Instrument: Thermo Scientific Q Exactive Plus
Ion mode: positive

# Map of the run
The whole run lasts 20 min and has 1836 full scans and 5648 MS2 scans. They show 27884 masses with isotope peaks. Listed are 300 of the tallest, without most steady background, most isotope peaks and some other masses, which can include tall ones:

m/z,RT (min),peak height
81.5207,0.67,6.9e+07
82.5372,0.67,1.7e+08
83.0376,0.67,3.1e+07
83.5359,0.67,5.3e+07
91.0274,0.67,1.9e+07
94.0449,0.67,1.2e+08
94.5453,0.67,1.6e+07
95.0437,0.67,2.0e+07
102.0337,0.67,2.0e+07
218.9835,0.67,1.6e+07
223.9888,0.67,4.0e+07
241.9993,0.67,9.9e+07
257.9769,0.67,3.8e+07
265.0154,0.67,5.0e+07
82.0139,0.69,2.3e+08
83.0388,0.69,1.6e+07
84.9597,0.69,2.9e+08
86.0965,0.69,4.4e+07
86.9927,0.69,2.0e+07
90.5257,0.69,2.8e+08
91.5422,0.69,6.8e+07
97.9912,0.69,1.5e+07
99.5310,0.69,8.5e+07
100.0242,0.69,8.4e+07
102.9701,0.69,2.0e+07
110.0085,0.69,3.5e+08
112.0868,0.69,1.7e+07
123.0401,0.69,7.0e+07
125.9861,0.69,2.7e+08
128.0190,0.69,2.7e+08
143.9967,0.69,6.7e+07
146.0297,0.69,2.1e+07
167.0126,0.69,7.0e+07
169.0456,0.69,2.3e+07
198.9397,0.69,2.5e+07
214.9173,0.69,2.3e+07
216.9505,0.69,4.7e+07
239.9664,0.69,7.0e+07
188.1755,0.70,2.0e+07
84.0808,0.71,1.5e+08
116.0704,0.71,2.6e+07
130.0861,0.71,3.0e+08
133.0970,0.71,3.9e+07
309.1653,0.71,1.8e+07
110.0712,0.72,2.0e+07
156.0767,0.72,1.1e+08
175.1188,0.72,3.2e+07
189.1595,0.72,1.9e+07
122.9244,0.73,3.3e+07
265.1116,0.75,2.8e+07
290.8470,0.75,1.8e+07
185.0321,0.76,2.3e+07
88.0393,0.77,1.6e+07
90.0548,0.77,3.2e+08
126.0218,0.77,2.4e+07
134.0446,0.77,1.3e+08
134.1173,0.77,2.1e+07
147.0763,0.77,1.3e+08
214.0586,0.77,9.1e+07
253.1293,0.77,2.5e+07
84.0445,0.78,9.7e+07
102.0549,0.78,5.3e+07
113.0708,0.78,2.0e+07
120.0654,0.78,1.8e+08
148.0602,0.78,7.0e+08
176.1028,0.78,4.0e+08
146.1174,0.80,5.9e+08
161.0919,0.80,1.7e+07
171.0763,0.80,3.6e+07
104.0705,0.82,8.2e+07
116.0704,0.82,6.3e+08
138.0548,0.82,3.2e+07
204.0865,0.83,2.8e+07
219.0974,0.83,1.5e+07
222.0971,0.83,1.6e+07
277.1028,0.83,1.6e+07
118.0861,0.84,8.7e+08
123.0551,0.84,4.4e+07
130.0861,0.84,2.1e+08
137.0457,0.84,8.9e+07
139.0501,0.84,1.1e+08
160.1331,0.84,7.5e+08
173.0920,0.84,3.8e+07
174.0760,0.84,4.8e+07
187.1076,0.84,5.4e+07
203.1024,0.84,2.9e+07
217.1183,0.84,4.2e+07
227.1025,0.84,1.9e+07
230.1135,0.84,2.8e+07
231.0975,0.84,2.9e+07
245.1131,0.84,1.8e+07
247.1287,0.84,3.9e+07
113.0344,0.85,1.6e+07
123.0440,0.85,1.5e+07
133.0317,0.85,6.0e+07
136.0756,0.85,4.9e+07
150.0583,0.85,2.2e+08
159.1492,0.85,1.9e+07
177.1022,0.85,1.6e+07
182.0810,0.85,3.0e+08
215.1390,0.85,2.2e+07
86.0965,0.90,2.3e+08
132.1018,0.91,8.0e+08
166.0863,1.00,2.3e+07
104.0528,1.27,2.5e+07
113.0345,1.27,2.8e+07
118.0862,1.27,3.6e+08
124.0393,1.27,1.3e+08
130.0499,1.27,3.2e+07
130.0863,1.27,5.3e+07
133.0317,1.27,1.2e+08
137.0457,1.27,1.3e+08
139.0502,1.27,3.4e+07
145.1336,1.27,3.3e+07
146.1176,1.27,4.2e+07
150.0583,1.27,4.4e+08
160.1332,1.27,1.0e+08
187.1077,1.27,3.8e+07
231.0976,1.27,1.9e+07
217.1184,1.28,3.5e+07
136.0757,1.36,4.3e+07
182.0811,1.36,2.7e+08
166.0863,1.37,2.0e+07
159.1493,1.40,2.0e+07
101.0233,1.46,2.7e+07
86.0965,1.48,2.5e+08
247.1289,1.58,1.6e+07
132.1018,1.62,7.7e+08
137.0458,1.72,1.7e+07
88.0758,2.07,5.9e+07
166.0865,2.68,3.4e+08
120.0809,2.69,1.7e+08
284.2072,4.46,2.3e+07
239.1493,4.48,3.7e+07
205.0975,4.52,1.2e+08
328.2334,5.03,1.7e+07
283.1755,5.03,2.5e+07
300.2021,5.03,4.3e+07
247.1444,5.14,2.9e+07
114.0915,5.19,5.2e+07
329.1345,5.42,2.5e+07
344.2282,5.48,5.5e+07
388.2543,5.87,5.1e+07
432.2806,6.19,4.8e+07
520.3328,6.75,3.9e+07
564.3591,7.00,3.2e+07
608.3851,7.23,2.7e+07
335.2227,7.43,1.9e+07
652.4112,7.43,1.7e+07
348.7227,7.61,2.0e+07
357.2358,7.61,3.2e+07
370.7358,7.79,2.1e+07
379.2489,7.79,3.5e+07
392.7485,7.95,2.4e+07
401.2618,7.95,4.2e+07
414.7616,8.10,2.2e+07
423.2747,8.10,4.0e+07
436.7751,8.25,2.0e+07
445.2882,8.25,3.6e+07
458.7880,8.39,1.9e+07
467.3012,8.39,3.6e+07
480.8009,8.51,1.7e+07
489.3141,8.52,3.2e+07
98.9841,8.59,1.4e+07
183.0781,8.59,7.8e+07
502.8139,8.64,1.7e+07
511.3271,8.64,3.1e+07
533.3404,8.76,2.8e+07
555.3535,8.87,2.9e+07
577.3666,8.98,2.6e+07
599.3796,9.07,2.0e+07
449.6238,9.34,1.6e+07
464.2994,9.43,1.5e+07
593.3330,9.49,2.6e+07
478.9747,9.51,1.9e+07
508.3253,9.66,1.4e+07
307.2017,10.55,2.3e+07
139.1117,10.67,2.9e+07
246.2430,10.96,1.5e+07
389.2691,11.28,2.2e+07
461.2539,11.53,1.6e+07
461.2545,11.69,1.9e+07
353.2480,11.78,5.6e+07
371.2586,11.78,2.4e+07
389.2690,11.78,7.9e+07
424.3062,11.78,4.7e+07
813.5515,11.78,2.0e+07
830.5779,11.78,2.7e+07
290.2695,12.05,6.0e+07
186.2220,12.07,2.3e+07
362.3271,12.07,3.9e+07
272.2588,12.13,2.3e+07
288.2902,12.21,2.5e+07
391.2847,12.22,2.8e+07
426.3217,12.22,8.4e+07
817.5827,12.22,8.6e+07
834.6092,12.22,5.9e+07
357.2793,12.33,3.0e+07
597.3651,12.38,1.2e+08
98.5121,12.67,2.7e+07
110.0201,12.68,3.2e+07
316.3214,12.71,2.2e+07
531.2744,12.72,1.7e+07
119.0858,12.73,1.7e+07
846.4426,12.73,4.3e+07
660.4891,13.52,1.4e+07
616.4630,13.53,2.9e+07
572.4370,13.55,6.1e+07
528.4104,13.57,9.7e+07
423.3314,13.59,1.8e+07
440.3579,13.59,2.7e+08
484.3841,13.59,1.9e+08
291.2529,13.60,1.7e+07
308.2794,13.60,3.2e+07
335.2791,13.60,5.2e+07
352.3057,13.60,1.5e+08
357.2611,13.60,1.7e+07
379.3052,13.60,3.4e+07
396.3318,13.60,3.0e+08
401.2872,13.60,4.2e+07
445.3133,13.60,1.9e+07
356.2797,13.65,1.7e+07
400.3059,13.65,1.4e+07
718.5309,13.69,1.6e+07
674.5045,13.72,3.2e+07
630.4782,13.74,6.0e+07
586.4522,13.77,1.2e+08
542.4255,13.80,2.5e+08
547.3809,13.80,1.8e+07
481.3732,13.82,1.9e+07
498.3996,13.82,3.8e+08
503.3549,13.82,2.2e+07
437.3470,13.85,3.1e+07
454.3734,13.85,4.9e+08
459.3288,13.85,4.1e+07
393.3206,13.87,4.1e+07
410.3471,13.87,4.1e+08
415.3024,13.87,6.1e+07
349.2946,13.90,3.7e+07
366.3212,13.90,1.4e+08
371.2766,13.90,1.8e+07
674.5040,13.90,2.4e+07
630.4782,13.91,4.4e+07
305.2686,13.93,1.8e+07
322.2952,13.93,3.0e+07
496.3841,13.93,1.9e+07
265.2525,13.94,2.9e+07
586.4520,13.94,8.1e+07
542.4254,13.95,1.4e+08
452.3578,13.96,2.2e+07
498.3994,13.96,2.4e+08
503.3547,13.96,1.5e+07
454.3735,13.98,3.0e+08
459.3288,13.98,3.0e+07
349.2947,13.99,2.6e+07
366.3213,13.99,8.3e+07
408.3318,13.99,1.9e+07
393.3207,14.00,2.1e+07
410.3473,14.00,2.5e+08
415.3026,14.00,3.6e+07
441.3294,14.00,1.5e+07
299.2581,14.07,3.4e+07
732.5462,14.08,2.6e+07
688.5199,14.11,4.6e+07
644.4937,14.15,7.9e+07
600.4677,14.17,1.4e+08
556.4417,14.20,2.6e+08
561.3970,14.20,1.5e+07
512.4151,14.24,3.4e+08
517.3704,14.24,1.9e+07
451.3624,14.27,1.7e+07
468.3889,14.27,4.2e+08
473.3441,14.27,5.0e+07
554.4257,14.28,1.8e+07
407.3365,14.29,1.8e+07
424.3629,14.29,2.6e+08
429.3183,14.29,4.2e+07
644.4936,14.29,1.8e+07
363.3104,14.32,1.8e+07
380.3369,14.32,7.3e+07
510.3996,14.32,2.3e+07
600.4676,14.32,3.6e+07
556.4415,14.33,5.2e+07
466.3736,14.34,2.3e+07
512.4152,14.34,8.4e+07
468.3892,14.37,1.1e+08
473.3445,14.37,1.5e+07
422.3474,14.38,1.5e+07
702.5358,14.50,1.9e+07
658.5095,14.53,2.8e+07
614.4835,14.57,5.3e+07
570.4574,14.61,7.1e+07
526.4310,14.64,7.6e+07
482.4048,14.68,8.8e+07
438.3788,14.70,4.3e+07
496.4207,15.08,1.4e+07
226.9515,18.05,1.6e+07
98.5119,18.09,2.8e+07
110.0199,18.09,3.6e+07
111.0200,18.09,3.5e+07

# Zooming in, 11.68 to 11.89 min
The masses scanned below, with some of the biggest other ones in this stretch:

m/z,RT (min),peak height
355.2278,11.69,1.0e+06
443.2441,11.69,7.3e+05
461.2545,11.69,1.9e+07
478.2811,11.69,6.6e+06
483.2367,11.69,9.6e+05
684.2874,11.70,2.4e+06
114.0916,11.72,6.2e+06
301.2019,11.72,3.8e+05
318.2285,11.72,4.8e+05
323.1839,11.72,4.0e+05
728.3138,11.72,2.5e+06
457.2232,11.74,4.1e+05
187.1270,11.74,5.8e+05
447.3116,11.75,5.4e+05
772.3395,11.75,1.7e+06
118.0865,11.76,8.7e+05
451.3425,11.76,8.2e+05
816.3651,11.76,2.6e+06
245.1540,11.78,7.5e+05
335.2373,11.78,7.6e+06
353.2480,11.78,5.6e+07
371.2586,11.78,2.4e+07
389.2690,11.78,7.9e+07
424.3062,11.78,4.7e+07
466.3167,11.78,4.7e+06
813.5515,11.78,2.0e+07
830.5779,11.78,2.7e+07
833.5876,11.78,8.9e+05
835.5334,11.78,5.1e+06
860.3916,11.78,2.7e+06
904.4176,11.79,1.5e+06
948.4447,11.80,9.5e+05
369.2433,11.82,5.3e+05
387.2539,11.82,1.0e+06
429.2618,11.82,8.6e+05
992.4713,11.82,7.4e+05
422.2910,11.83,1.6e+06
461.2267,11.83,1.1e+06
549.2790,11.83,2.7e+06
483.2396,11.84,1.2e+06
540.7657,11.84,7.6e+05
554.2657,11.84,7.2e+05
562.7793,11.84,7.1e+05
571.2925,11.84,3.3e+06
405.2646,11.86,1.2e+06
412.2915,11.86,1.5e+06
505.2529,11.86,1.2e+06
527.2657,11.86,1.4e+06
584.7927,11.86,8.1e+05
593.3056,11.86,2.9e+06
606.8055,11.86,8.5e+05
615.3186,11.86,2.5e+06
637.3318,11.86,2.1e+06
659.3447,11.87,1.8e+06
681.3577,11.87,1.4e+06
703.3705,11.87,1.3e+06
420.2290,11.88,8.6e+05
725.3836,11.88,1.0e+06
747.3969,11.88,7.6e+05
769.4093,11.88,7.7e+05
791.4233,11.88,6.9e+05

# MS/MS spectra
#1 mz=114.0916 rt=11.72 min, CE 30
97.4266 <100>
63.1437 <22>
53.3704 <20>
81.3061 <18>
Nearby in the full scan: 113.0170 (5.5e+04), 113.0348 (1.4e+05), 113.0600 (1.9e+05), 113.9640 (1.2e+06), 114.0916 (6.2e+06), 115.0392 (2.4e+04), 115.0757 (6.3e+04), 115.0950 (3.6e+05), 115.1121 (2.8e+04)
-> Best ion formula, uncertain: C6H12NO+. A better scan would help confirm this. Much of the strong signal is not assigned to this ion.

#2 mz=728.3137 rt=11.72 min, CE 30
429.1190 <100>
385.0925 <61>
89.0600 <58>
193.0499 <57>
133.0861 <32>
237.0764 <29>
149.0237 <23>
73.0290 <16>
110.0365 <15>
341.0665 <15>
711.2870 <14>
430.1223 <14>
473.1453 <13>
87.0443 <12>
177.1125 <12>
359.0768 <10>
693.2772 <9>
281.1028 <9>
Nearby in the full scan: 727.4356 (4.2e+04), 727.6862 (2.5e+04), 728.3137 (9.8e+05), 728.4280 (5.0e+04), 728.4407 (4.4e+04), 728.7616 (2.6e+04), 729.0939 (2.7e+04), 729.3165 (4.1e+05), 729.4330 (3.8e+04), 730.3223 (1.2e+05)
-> Ion C34H50NO16+, likely [M+NH4]+ of C34H46O16; structure open.
Possible structures for C34H46O16 [M+NH4]+ (probability): O=C(OCCOCCOCCOCCO)c1ccc(C(=O)OCCOC(=O)c2ccc(C(=O)OCCOCCOCCOCCO)cc2)cc1 (in silico) 0.12 | O=C(OCCOCCOCCOCCO)c1cccc(C(=O)OCCOC(=O)c2cccc(C(=O)OCCOCCOCCOCCO)c2)c1 (in silico) 0.03 | not listed 0.85
Peak assignments: 711.2870 C34H47O16+ (loss of NH3) | 693.2772 C34H45O15+ (loss of H2O + NH3) | 385.0925 C20H17O8+ | 359.0768 C18H15O8+ | 341.0665 C18H13O7+ | 281.1028 C14H17O6+ | 237.0764 C12H13O5+ | 193.0499 C10H9O4+ | 177.1125 C8H17O4+ | 149.0237 C8H5O3+ | 133.0861 C6H13O3+ | 110.0365 C6H6O2+• | 89.0600 C4H9O2+ | 87.0443 C4H7O2+ | 73.0290 C3H5O2+

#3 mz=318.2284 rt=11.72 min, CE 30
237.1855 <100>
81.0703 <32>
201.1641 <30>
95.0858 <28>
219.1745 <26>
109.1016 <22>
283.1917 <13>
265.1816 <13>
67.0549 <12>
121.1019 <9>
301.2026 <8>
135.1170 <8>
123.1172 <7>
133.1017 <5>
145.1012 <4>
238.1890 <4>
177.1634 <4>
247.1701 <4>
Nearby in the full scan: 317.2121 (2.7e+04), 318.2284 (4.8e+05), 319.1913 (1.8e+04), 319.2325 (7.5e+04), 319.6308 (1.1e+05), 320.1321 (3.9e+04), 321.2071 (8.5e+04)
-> Ion formula C16H32NO5+; adduct and structure open.
Peak assignments: 283.1917 C16H27O4+ (loss of H2O + NH3) | 237.1855 C15H25O2+ | 219.1745 C15H23O+ | 201.1641 C15H21+ | 177.1634 C13H21+ | 145.1012 C11H13+ | 135.1170 C10H15+ | 133.1017 C10H13+ | 123.1172 C9H15+ | 121.1019 C9H13+ | 109.1016 C8H13+ | 95.0858 C7H11+ | 81.0703 C6H9+ | 67.0549 C5H7+

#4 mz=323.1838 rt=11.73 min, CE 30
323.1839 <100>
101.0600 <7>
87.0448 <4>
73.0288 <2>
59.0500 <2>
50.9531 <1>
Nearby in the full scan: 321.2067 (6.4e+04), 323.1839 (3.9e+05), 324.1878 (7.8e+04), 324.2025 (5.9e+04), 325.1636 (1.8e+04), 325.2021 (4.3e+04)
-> Elutes with scan 3, and together they fit one molecule, C16H28O5, as [M+NH4]+ there and [M+Na]+ here. So this ion is probably C16H28NaO5+.
Peak assignments: 323.1839 C16H28NaO5+ (precursor) | 101.0600 C5H9O2+ | 87.0448 C4H7O2+ | 73.0288 C3H5O2+ | 59.0500 C3H7O+

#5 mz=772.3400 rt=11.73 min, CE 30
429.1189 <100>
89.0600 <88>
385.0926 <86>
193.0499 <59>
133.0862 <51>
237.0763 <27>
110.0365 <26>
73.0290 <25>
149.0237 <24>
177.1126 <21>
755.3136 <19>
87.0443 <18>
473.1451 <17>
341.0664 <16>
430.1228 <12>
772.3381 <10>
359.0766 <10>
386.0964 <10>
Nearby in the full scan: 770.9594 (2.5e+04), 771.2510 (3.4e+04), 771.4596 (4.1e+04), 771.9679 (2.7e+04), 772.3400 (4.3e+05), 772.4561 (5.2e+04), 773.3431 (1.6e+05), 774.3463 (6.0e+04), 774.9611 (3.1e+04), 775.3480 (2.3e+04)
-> Ion C36H54NO17+, likely [M+NH4]+ of C36H50O17; structure open.
Peak assignments: 772.3381 C36H54NO17+ (precursor) | 755.3136 C36H51O17+ (loss of NH3) | 385.0926 C20H17O8+ | 359.0766 C18H15O8+ | 341.0664 C18H13O7+ | 237.0763 C12H13O5+ | 193.0499 C10H9O4+ | 177.1126 C8H17O4+ | 149.0237 C8H5O3+ | 133.0862 C6H13O3+ | 110.0365 C6H6O2+• | 89.0600 C4H9O2+ | 87.0443 C4H7O2+ | 73.0290 C3H5O2+

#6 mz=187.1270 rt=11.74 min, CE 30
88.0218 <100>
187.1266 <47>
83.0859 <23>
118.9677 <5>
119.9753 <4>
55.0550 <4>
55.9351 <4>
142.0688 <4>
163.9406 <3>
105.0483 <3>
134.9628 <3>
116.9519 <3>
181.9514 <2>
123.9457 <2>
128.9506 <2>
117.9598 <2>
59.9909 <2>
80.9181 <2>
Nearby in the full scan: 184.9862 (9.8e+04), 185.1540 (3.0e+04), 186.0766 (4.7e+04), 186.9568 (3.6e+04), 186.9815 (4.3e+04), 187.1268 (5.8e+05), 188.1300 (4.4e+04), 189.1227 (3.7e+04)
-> Likely 3-cyclohexyl-1,1-dimethylthiourea, CN(C)C(=S)NC1CCCCC1 (C9H18N2S, [M+H]+).
Possible structures for C9H18N2S [M+H]+ (probability): 3-cyclohexyl-1,1-dimethylthiourea, CN(C)C(=S)NC1CCCCC1 0.73 | not listed 0.27
Peak assignments: 187.1266 C9H19N2S+ (precursor) | 88.0218 C3H6NS+ (loss of C6H13N) | 83.0859 C6H11+ | 55.0550 C4H7+

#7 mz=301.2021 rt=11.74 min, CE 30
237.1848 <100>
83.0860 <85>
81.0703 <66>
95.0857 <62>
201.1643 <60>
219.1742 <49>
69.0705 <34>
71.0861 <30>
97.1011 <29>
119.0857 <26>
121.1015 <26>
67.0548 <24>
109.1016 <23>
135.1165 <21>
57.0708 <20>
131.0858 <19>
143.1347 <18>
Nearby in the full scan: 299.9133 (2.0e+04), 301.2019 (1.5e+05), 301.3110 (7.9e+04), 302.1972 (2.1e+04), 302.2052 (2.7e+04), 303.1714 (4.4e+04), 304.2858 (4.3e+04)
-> Comes out with scan 4, and together they fit one molecule, C16H28O5, as [M+Na]+ there and [M+H]+ here. Going by this scan only: Best ion formula, uncertain: C16H30NO2S+. The selected precursor is its M+1 isotope peak.

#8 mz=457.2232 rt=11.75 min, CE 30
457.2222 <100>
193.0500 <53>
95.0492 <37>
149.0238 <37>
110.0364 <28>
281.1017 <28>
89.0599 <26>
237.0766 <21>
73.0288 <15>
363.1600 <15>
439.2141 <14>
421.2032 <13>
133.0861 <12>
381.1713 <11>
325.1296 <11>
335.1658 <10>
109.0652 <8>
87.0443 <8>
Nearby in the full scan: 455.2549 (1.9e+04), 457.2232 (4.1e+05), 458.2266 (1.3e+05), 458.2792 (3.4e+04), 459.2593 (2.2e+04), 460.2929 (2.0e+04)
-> Precursor ion composition C26H33O7+; no structure assigned.
Peak assignments: 457.2222 C26H33O7+ (precursor) | 421.2032 C26H29O5+ (loss of 2 H2O) | 381.1713 C23H25O5+ (loss of C3H8O2) | 363.1600 C23H23O4+ | 335.1658 C22H23O3+ | 325.1296 C16H21O7+ | 281.1017 C14H17O6+ | 237.0766 C12H13O5+ | 193.0500 C10H9O4+ | 149.0238 C8H5O3+ | 110.0364 C6H6O2+• | 109.0652 C7H9O+ | 95.0492 C6H7O+ | 87.0443 C4H7O2+ | 73.0288 C3H5O2+

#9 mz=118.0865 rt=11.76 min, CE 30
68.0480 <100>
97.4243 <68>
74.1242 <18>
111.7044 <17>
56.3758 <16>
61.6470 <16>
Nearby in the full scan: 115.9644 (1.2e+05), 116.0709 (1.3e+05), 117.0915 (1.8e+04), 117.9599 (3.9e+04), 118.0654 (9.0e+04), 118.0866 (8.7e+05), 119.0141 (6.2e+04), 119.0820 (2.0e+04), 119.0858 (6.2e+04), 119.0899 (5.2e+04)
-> Best ion formula, uncertain: C5H12NO2+. A better scan would help confirm this. Much of the strong signal is not assigned to this ion.

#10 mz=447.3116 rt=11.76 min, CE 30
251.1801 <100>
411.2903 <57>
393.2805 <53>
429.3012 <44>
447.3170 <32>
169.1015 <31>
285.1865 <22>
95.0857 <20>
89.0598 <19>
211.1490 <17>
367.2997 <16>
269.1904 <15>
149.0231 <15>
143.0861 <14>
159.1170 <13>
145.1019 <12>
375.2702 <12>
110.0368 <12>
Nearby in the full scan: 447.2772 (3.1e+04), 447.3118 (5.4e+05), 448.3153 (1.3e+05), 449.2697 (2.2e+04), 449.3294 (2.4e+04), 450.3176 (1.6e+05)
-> Best ion formula, uncertain: C27H43O5+.
Peak assignments: 429.3012 C27H41O4+ (loss of H2O) | 411.2903 C27H39O3+ (loss of 2 H2O) | 393.2805 C27H37O2+ (loss of 3 H2O) | 375.2702 C27H35O+ | 367.2997 C26H39O+ (loss of CH4O4) | 269.1904 C19H25O+ | 211.1490 C16H19+ | 169.1015 C13H13+ | 159.1170 C12H15+ | 149.0231 C8H5O3+ | 145.1019 C11H13+ | 143.0861 C11H11+ | 110.0368 C6H6O2+• | 95.0857 C7H11+

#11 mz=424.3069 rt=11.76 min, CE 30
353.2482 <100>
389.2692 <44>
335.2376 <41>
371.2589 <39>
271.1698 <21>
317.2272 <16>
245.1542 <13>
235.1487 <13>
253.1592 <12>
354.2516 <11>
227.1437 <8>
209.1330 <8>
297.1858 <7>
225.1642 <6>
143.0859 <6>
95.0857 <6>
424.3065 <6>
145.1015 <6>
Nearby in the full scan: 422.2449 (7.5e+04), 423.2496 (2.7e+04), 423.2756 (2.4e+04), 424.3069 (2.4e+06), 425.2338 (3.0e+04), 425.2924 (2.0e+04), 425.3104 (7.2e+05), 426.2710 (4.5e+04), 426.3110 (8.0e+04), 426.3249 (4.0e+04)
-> Tentatively 7-Ketodeoxycholic acid, CC(CCC(=O)O)C1CCC2C3C(=O)CC4CC(O)CCC4(C)C3CC(O)C12C (C24H38O5, [M+NH4]+). Class: Steroids and steroid derivatives.
Possible structures for C24H38O5 [M+NH4]+ (probability): 7-Ketodeoxycholic acid, CC(CCC(=O)O)C1CCC2C3C(=O)CC4CC(O)CCC4(C)C3CC(O)C12C 0.67 | not listed 0.33
Peak assignments: 424.3065 C24H42NO5+ (precursor) | 389.2692 C24H37O4+ (loss of H2O + NH3) | 371.2589 C24H35O3+ (loss of 2 H2O + NH3) | 353.2482 C24H33O2+ | 335.2376 C24H31O+ | 227.1437 C16H19O+ | 225.1642 C17H21+ | 209.1330 C16H17+ | 145.1015 C11H13+ | 143.0859 C11H11+ | 95.0857 C7H11+

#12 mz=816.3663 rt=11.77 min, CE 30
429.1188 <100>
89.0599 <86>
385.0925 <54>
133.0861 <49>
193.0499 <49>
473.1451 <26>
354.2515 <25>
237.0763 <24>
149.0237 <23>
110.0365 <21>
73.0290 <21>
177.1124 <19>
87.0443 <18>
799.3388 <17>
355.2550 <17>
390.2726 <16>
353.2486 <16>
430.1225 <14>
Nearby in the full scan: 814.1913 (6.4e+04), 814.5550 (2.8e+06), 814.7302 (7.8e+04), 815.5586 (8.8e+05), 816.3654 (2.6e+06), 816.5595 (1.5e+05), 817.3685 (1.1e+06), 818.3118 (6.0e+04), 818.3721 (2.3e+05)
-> Ion C38H58NO18+, likely [M+NH4]+ of C38H54O18; structure open.
Peak assignments: 799.3388 C38H55O18+ (loss of NH3) | 429.1188 C22H21O9+ | 385.0925 C20H17O8+ | 353.2486 C24H33O2+ | 237.0763 C12H13O5+ | 193.0499 C10H9O4+ | 177.1124 C8H17O4+ | 149.0237 C8H5O3+ | 133.0861 C6H13O3+ | 110.0365 C6H6O2+• | 89.0599 C4H9O2+ | 87.0443 C4H7O2+ | 73.0290 C3H5O2+

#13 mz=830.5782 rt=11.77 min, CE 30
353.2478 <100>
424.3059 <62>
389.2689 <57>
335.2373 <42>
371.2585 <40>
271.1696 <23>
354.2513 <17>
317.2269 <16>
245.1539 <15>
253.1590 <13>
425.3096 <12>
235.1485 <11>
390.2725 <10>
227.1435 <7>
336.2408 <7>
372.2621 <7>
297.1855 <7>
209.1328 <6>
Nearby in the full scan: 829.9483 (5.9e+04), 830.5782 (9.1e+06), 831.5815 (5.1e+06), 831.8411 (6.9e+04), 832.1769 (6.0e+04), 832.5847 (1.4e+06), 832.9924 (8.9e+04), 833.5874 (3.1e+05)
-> Appears at about the same time as scan 11, and the two masses fit one molecule, C24H38O5, as [M+NH4]+ there and [2M+NH4]+ here. Without that clue: Tentatively 3-alpha-7-beta-12-keto, CC(CCC(=O)O)C1CCC2C3C(O)CC4CC(O)CCC4(C)C3CC(=O)C12C (C24H38O5, [2M+NH4]+). Class: Steroids and steroid derivatives. This ion alone may not settle the call.
Peak assignments: 424.3059 C24H42NO5+ | 389.2689 C24H37O4+ | 371.2585 C24H35O3+ | 353.2478 C24H33O2+ | 335.2373 C24H31O+ | 317.2269 C24H29+ | 297.1855 C20H25O2+ | 271.1696 C18H23O2+ | 253.1590 C18H21O+ | 245.1539 C16H21O2+ | 235.1485 C18H19+ | 227.1435 C16H19O+ | 209.1328 C16H17+

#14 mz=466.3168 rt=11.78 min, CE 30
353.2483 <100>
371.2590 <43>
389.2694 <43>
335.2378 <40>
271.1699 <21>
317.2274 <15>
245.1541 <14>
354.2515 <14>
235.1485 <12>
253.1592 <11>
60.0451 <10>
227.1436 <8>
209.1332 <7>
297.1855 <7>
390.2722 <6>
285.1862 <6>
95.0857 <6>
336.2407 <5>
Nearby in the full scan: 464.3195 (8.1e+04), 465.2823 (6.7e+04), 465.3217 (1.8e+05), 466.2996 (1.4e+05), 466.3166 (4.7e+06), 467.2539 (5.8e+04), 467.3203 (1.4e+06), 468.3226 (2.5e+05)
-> Ion C26H44NO6+, likely [M+NH4]+ of C26H40O6; structure open. Class: Steroids and steroid derivatives.
Peak assignments: 389.2694 C24H37O4+ (loss of C2H7NO2) | 371.2590 C24H35O3+ | 353.2483 C24H33O2+ | 335.2378 C24H31O+ | 317.2274 C24H29+ | 253.1592 C18H21O+ | 245.1541 C16H21O2+ | 235.1485 C18H19+ | 227.1436 C16H19O+ | 209.1332 C16H17+ | 95.0857 C7H11+

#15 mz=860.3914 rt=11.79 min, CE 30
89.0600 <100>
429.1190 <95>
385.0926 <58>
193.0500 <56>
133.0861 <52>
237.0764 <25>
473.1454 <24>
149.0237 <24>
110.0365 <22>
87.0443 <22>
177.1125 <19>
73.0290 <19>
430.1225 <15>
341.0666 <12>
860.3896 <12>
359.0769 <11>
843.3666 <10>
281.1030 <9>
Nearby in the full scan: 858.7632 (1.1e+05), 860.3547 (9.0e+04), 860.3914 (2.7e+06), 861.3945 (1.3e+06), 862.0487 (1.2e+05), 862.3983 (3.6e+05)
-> Ion C40H62NO19+, likely [M+NH4]+ of C40H58O19; structure open.
Peak assignments: 860.3896 C40H62NO19+ (precursor) | 843.3666 C40H59O19+ (loss of NH3) | 473.1454 C24H25O10+ | 429.1190 C22H21O9+ | 385.0926 C20H17O8+ | 359.0769 C18H15O8+ | 341.0666 C18H13O7+ | 281.1030 C14H17O6+ | 237.0764 C12H13O5+ | 193.0500 C10H9O4+ | 177.1125 C8H17O4+ | 149.0237 C8H5O3+ | 133.0861 C6H13O3+ | 110.0365 C6H6O2+• | 89.0600 C4H9O2+ | 87.0443 C4H7O2+ | 73.0290 C3H5O2+

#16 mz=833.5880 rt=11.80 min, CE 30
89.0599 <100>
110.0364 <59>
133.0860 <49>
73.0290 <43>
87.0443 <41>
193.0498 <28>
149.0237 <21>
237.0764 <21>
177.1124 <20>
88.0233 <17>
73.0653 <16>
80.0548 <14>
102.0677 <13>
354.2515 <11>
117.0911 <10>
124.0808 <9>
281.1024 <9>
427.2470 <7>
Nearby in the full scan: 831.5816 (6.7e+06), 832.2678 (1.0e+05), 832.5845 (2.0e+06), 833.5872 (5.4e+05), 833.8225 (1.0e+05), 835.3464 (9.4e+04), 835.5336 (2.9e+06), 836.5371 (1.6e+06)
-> Low-mass fragments fit 133.0860 C6H13O3+, 117.0911 C6H13O2+, 89.0599 C4H9O2+, 87.0443 C4H7O2+, 73.0653 C4H9O+, 73.0290 C3H5O2+.

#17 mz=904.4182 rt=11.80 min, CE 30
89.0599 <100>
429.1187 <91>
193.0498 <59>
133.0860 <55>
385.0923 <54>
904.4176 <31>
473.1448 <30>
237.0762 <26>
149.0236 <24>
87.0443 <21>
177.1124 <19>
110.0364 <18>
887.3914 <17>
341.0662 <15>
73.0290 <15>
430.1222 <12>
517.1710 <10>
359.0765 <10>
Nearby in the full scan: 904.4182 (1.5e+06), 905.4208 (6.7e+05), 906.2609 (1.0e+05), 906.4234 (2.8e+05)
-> Ion C42H66NO20+, likely [M+NH4]+ of C42H62O20; structure open. Class: Benzene and substituted derivatives.
Possible structures for C42H62O20 [M+NH4]+ (probability): O=C(OCCOCCOCCOCCOCCOCCO)c1ccc(C(=O)OCCOC(=O)c2ccc(C(=O)OCCOCCOCCOCCOCCOCCO)cc2)cc1 (in silico) 0.06 | O=C(OCCOCCOCCOCCOCCOCCO)c1cccc(C(=O)OCCOC(=O)c2cccc(C(=O)OCCOCCOCCOCCOCCOCCO)c2)c1 (in silico) 0.04 | not listed 0.90
Peak assignments: 904.4176 C42H66NO20+ (precursor) | 887.3914 C42H63O20+ (loss of NH3) | 473.1448 C24H25O10+ | 429.1187 C22H21O9+ | 385.0923 C20H17O8+ | 359.0765 C18H15O8+ | 341.0662 C18H13O7+ | 237.0762 C12H13O5+ | 193.0498 C10H9O4+ | 177.1124 C8H17O4+ | 149.0236 C8H5O3+ | 133.0860 C6H13O3+ | 110.0364 C6H6O2+• | 89.0599 C4H9O2+ | 87.0443 C4H7O2+ | 73.0290 C3H5O2+

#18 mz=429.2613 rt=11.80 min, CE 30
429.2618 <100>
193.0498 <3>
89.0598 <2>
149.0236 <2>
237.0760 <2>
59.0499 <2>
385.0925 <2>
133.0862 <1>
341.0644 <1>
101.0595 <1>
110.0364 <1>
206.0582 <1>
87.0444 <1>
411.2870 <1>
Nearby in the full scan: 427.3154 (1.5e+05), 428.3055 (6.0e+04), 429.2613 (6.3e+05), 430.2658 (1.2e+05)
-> Best ion formula, uncertain: C24H38NaO5+. Class: Steroids and steroid derivatives. This ion alone may not settle the call.
Peak assignments: 429.2618 C24H38NaO5+ (precursor) | 237.0760 C12H13O5+ | 206.0582 C11H10O4+• | 193.0498 C10H9O4+ | 149.0236 C8H5O3+ | 110.0364 C6H6O2+• | 101.0595 C5H9O2+ | 87.0444 C4H7O2+ | 59.0499 C3H7O+

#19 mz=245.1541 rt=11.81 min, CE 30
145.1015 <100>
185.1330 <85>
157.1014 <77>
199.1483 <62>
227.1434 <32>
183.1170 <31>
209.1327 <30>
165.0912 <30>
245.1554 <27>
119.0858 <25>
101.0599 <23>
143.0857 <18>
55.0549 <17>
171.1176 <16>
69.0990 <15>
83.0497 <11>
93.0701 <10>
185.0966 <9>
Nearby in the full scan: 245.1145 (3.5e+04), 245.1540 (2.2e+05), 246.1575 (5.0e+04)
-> Appears at about the same time as scan 14, which has this ion among its fragments, so it may be a piece broken off in the ion source. Without that clue: Ion formula C16H21O2+; adduct and structure open.
Peak assignments: 245.1554 C16H21O2+ (precursor) | 227.1434 C16H19O+ (loss of H2O) | 209.1327 C16H17+ (loss of 2 H2O) | 199.1483 C15H19+ (loss of CH2O2) | 185.1330 C14H17+ (loss of C2H4O2) | 185.0966 C13H13O+ (loss of C3H8O) | 183.1170 C14H15+ (loss of C2H6O2) | 171.1176 C13H15+ (loss of C3H6O2) | 165.0912 C10H13O2+ (loss of C6H8) | 157.1014 C12H13+ (loss of C4H8O2) | 145.1015 C11H13+ | 143.0857 C11H11+ | 119.0858 C9H11+ | 101.0599 C5H9O2+ | 93.0701 C7H9+ | 83.0497 C5H7O+ | 55.0549 C4H7+

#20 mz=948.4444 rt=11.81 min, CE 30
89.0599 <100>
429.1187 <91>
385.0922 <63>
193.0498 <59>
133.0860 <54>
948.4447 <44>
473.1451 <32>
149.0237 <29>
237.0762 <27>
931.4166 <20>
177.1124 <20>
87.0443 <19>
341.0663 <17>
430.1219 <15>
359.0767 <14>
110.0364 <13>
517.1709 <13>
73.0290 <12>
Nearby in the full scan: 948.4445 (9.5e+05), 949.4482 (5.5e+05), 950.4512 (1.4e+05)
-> Ion C44H70NO21+, likely [M+NH4]+ of C44H66O21; structure open.
Peak assignments: 948.4447 C44H70NO21+ (precursor) | 931.4166 C44H67O21+ (loss of NH3) | 517.1709 C26H29O11+ | 473.1451 C24H25O10+ | 429.1187 C22H21O9+ | 385.0922 C20H17O8+ | 359.0767 C18H15O8+ | 341.0663 C18H13O7+ | 237.0762 C12H13O5+ | 193.0498 C10H9O4+ | 177.1124 C8H17O4+ | 149.0237 C8H5O3+ | 133.0860 C6H13O3+ | 110.0364 C6H6O2+• | 89.0599 C4H9O2+ | 87.0443 C4H7O2+ | 73.0290 C3H5O2+

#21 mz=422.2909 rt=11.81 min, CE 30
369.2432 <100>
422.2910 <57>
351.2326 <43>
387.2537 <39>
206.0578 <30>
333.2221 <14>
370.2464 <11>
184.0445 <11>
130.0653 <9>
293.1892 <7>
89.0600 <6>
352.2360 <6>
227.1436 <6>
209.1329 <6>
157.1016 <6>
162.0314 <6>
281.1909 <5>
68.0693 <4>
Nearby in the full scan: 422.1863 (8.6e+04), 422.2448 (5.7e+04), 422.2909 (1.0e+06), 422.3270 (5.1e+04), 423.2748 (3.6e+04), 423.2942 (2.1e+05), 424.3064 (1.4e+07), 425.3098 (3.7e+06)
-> Ion C24H40NO5+, likely [M+NH4]+ of C24H36O5; structure open. Class: Steroids and steroid derivatives.
Possible structures for C24H36O5 [M+NH4]+ (probability): 12alpha-hydroxy-3,7-diketocholanic acid, CC(CCC(=O)O)C1CCC2C3C(=O)CC4CC(=O)CCC4(C)C3CC(O)C12C 0.21 | 6,7-diketolithocholic acid, CC(CCC(=O)O)C1CCC2C3C(=O)C(=O)C4CC(O)CCC4(C)C3CCC12C 0.05 | CC(CCC(=O)O)C1CCC2C3CC(=O)C4=CC(O)CCC4(C)C3CC(O)C12C 0.03 | not listed 0.71
Peak assignments: 422.2910 C24H40NO5+ (precursor) | 387.2537 C24H35O4+ (loss of H2O + NH3) | 369.2432 C24H33O3+ (loss of 2 H2O + NH3) | 351.2326 C24H31O2+ | 333.2221 C24H29O+ | 293.1892 C21H25O+ | 227.1436 C16H19O+ | 209.1329 C16H17+ | 206.0578 C11H10O4+• | 157.1016 C12H13+

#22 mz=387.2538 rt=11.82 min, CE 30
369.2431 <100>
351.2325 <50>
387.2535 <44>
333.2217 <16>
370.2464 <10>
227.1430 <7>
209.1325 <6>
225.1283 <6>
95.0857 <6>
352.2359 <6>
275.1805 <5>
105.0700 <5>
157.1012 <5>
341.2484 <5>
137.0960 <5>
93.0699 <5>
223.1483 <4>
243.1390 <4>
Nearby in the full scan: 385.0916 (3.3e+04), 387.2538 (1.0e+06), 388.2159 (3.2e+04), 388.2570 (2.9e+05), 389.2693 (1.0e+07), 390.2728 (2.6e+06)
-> Comes out with scan 21, and together they fit one molecule, C24H36O5, as [M+NH4]+ there and [M+H-H2O]+ here. That would make the ion C24H35O4+.
Peak assignments: 387.2535 C24H35O4+ (precursor) | 369.2431 C24H33O3+ (loss of H2O) | 351.2325 C24H31O2+ (loss of 2 H2O) | 341.2484 C23H33O2+ (loss of CH2O2) | 333.2217 C24H29O+ (loss of 3 H2O) | 243.1390 C16H19O2+ | 227.1430 C16H19O+ | 225.1283 C16H17O+ | 223.1483 C17H19+ | 95.0857 C7H11+

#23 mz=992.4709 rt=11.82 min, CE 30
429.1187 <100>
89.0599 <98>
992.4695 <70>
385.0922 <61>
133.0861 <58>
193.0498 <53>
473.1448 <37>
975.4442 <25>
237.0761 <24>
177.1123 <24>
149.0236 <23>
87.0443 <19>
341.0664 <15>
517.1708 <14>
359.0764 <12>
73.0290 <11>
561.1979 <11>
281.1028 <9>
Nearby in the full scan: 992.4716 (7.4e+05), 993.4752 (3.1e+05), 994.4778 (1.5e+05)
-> Ion C46H74NO22+, likely [M+NH4]+ of C46H70O22; structure open.
Peak assignments: 992.4695 C46H74NO22+ (precursor) | 975.4442 C46H71O22+ (loss of NH3) | 517.1708 C26H29O11+ | 473.1448 C24H25O10+ | 429.1187 C22H21O9+ | 385.0922 C20H17O8+ | 359.0764 C18H15O8+ | 341.0664 C18H13O7+ | 281.1028 C14H17O6+ | 237.0761 C12H13O5+ | 193.0498 C10H9O4+ | 177.1123 C8H17O4+ | 149.0236 C8H5O3+ | 133.0861 C6H13O3+ | 89.0599 C4H9O2+ | 87.0443 C4H7O2+ | 73.0290 C3H5O2+

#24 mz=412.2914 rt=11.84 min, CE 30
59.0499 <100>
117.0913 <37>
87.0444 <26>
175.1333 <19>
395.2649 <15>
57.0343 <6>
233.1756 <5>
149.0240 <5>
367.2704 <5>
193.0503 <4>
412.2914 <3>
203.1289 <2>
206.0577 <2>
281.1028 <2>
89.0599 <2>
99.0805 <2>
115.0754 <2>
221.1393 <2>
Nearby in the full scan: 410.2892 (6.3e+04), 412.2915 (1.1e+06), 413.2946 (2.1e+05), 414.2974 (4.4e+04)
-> Best ion formula, uncertain: C19H42NO8+.
Possible structures for C19H38O8 [M+NH4]+ (probability): CC(COC(C)COC(C)COC(C)COC(C)COC(C)CO)OC=O (in silico) 0.10 | CC(O)COC(C)COC(C)COC(C)COC(C)COC(C)COC=O (in silico) 0.06 | not listed 0.84
Peak assignments: 412.2914 C19H42NO8+ (precursor) | 395.2649 C19H39O8+ (loss of NH3) | 367.2704 C18H39O7+ (loss of CH3NO) | 233.1756 C12H25O4+ | 175.1333 C9H19O3+ | 149.0240 C8H5O3+ | 117.0913 C6H13O2+ | 87.0444 C4H7O2+ | 59.0499 C3H7O+ | 57.0343 C3H5O+

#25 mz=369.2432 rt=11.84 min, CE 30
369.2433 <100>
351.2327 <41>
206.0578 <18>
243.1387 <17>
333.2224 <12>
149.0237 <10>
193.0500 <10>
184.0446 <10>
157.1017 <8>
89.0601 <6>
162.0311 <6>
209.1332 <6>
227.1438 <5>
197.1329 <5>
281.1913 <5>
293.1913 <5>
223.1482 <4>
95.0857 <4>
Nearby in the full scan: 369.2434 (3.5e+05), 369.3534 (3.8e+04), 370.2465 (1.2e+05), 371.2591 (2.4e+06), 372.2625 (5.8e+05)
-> Appears at about the same time as scan 21, and the two masses fit one molecule, C24H36O5, as [M+NH4]+ there and [M+H-2H2O]+ here. That would make the ion C24H33O3+.
Peak assignments: 369.2433 C24H33O3+ (precursor) | 351.2327 C24H31O2+ (loss of H2O) | 333.2224 C24H29O+ (loss of 2 H2O) | 293.1913 C21H25O+ (loss of C3H8O2) | 281.1913 C20H25O+ (loss of C4H8O2) | 243.1387 C16H19O2+ | 227.1438 C16H19O+ | 223.1482 C17H19+ | 209.1332 C16H17+ | 197.1329 C15H17+ | 162.0311 C9H6O3+• | 157.1017 C12H13+ | 149.0237 C8H5O3+ | 95.0857 C7H11+

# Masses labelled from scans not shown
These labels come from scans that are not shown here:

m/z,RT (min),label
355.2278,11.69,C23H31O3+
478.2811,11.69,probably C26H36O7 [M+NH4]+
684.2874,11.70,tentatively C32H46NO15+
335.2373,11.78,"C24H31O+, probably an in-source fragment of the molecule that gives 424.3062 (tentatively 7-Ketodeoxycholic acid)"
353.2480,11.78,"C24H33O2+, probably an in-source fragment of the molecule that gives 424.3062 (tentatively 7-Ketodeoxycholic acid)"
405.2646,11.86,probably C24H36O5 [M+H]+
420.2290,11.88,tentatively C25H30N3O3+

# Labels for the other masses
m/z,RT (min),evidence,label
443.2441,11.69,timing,probably [M+H-H2O]+ of the molecule that gives 478.2811 (C26H36O7)
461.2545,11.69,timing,probably [M+H]+ of the molecule that gives 478.2811 (C26H36O7)
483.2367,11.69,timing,probably [M+Na]+ of the molecule that gives 478.2811 (C26H36O7)
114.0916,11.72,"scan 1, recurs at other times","tentatively C6H12NO+ (the spectrum may be mixed) (perhaps background, or a peak's tail)"
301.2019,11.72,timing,probably [M+H]+ of the molecule that gives 323.1839 (C16H28O5)
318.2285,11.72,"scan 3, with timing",probably [M+NH4]+ of the molecule that gives 323.1839 (C16H28O5)
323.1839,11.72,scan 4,probably C16H28O5 [M+Na]+
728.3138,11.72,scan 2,probably C34H46O16 [M+NH4]+
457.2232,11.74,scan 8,C26H33O7+
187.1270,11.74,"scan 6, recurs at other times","likely 3-cyclohexyl-1,1-dimethylthiourea, C9H18N2S [M+H]+ (perhaps background, or a peak's tail)"
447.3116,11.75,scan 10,tentatively C27H43O5+
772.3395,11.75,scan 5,probably C36H50O17 [M+NH4]+
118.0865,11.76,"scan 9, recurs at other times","tentatively C5H12NO2+ (the spectrum may be mixed) (perhaps background, or a peak's tail)"
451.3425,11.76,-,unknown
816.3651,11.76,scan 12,probably C38H54O18 [M+NH4]+
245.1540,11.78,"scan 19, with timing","C16H21O2+, probably an in-source fragment of the molecule that gives 466.3167 (C26H40O6)"
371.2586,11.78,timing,probably [M+H-2H2O]+ of the molecule that gives 424.3062 (tentatively 7-Ketodeoxycholic acid)
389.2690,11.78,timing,probably [M+H-H2O]+ of the molecule that gives 424.3062 (tentatively 7-Ketodeoxycholic acid)
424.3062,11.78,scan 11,"tentatively 7-Ketodeoxycholic acid, C24H38O5 [M+NH4]+"
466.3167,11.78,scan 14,probably C26H40O6 [M+NH4]+
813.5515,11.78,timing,probably [2M+H]+ of the molecule that gives 424.3062 (tentatively 7-Ketodeoxycholic acid)
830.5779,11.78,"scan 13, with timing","tentatively 3-alpha-7-beta-12-keto, C24H38O5 [2M+NH4]+, though it may just be [2M+NH4]+ of the molecule that gives 424.3062 (tentatively 7-Ketodeoxycholic acid)"
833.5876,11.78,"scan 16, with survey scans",probably an isotope peak of 830.5779
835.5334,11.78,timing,probably [2M+Na]+ of the molecule that gives 424.3062 (tentatively 7-Ketodeoxycholic acid)
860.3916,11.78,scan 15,probably C40H58O19 [M+NH4]+
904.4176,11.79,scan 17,probably C42H62O20 [M+NH4]+
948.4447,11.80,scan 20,probably C44H66O21 [M+NH4]+
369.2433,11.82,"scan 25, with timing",probably [M+H-2H2O]+ of the molecule that gives 422.2910 (C24H36O5)
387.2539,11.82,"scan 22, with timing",probably [M+H-H2O]+ of the molecule that gives 422.2910 (C24H36O5)
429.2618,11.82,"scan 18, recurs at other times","tentatively C24H38NaO5+ (perhaps background, or a peak's tail)"
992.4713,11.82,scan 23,probably C46H70O22 [M+NH4]+
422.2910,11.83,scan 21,probably C24H36O5 [M+NH4]+
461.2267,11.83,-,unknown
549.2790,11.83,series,"probably a PEG-type polymer or detergent, one of a series with steps of C2H4O"
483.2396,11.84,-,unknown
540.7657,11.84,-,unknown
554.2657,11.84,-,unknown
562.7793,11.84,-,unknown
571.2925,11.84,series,"probably a PEG-type polymer or detergent, one of a series with steps of C2H4O"
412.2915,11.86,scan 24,tentatively C19H42NO8+
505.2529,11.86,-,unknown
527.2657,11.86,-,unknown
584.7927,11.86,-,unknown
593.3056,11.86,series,"probably a PEG-type polymer or detergent, one of a series with steps of C2H4O"
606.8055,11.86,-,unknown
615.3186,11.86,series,"probably a PEG-type polymer or detergent, one of a series with steps of C2H4O"
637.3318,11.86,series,"probably a PEG-type polymer or detergent, one of a series with steps of C2H4O"
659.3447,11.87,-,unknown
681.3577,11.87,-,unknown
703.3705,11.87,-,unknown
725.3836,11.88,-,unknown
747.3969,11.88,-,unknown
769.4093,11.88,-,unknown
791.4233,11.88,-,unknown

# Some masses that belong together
- At 11.69 min, 4 masses probably come from one molecule, C26H36O7: 478.2811 [M+NH4]+, 461.2545 [M+H]+, 483.2367 [M+Na]+ and 443.2441 [M+H-H2O]+.
- At 11.72 min, 3 masses probably come from one molecule, C16H28O5: 323.1839 [M+Na]+, 301.2019 [M+H]+ and 318.2285 [M+NH4]+.
- At 11.78 min, 7 masses probably come from one molecule, tentatively 7-Ketodeoxycholic acid (C24H38O5): 424.3062 [M+NH4]+, 389.2690 [M+H-H2O]+, 371.2586 [M+H-2H2O]+, 813.5515 [2M+H]+, 835.5334 [2M+Na]+, 335.2373 fragment and 353.2480 fragment.
- At 11.78 min, 2 masses probably come from one molecule, C26H40O6: 466.3167 [M+NH4]+ and 245.1540 fragment.
- At 11.83 min, 3 masses probably come from one molecule, C24H36O5: 422.2910 [M+NH4]+, 387.2539 [M+H-H2O]+ and 369.2433 [M+H-2H2O]+.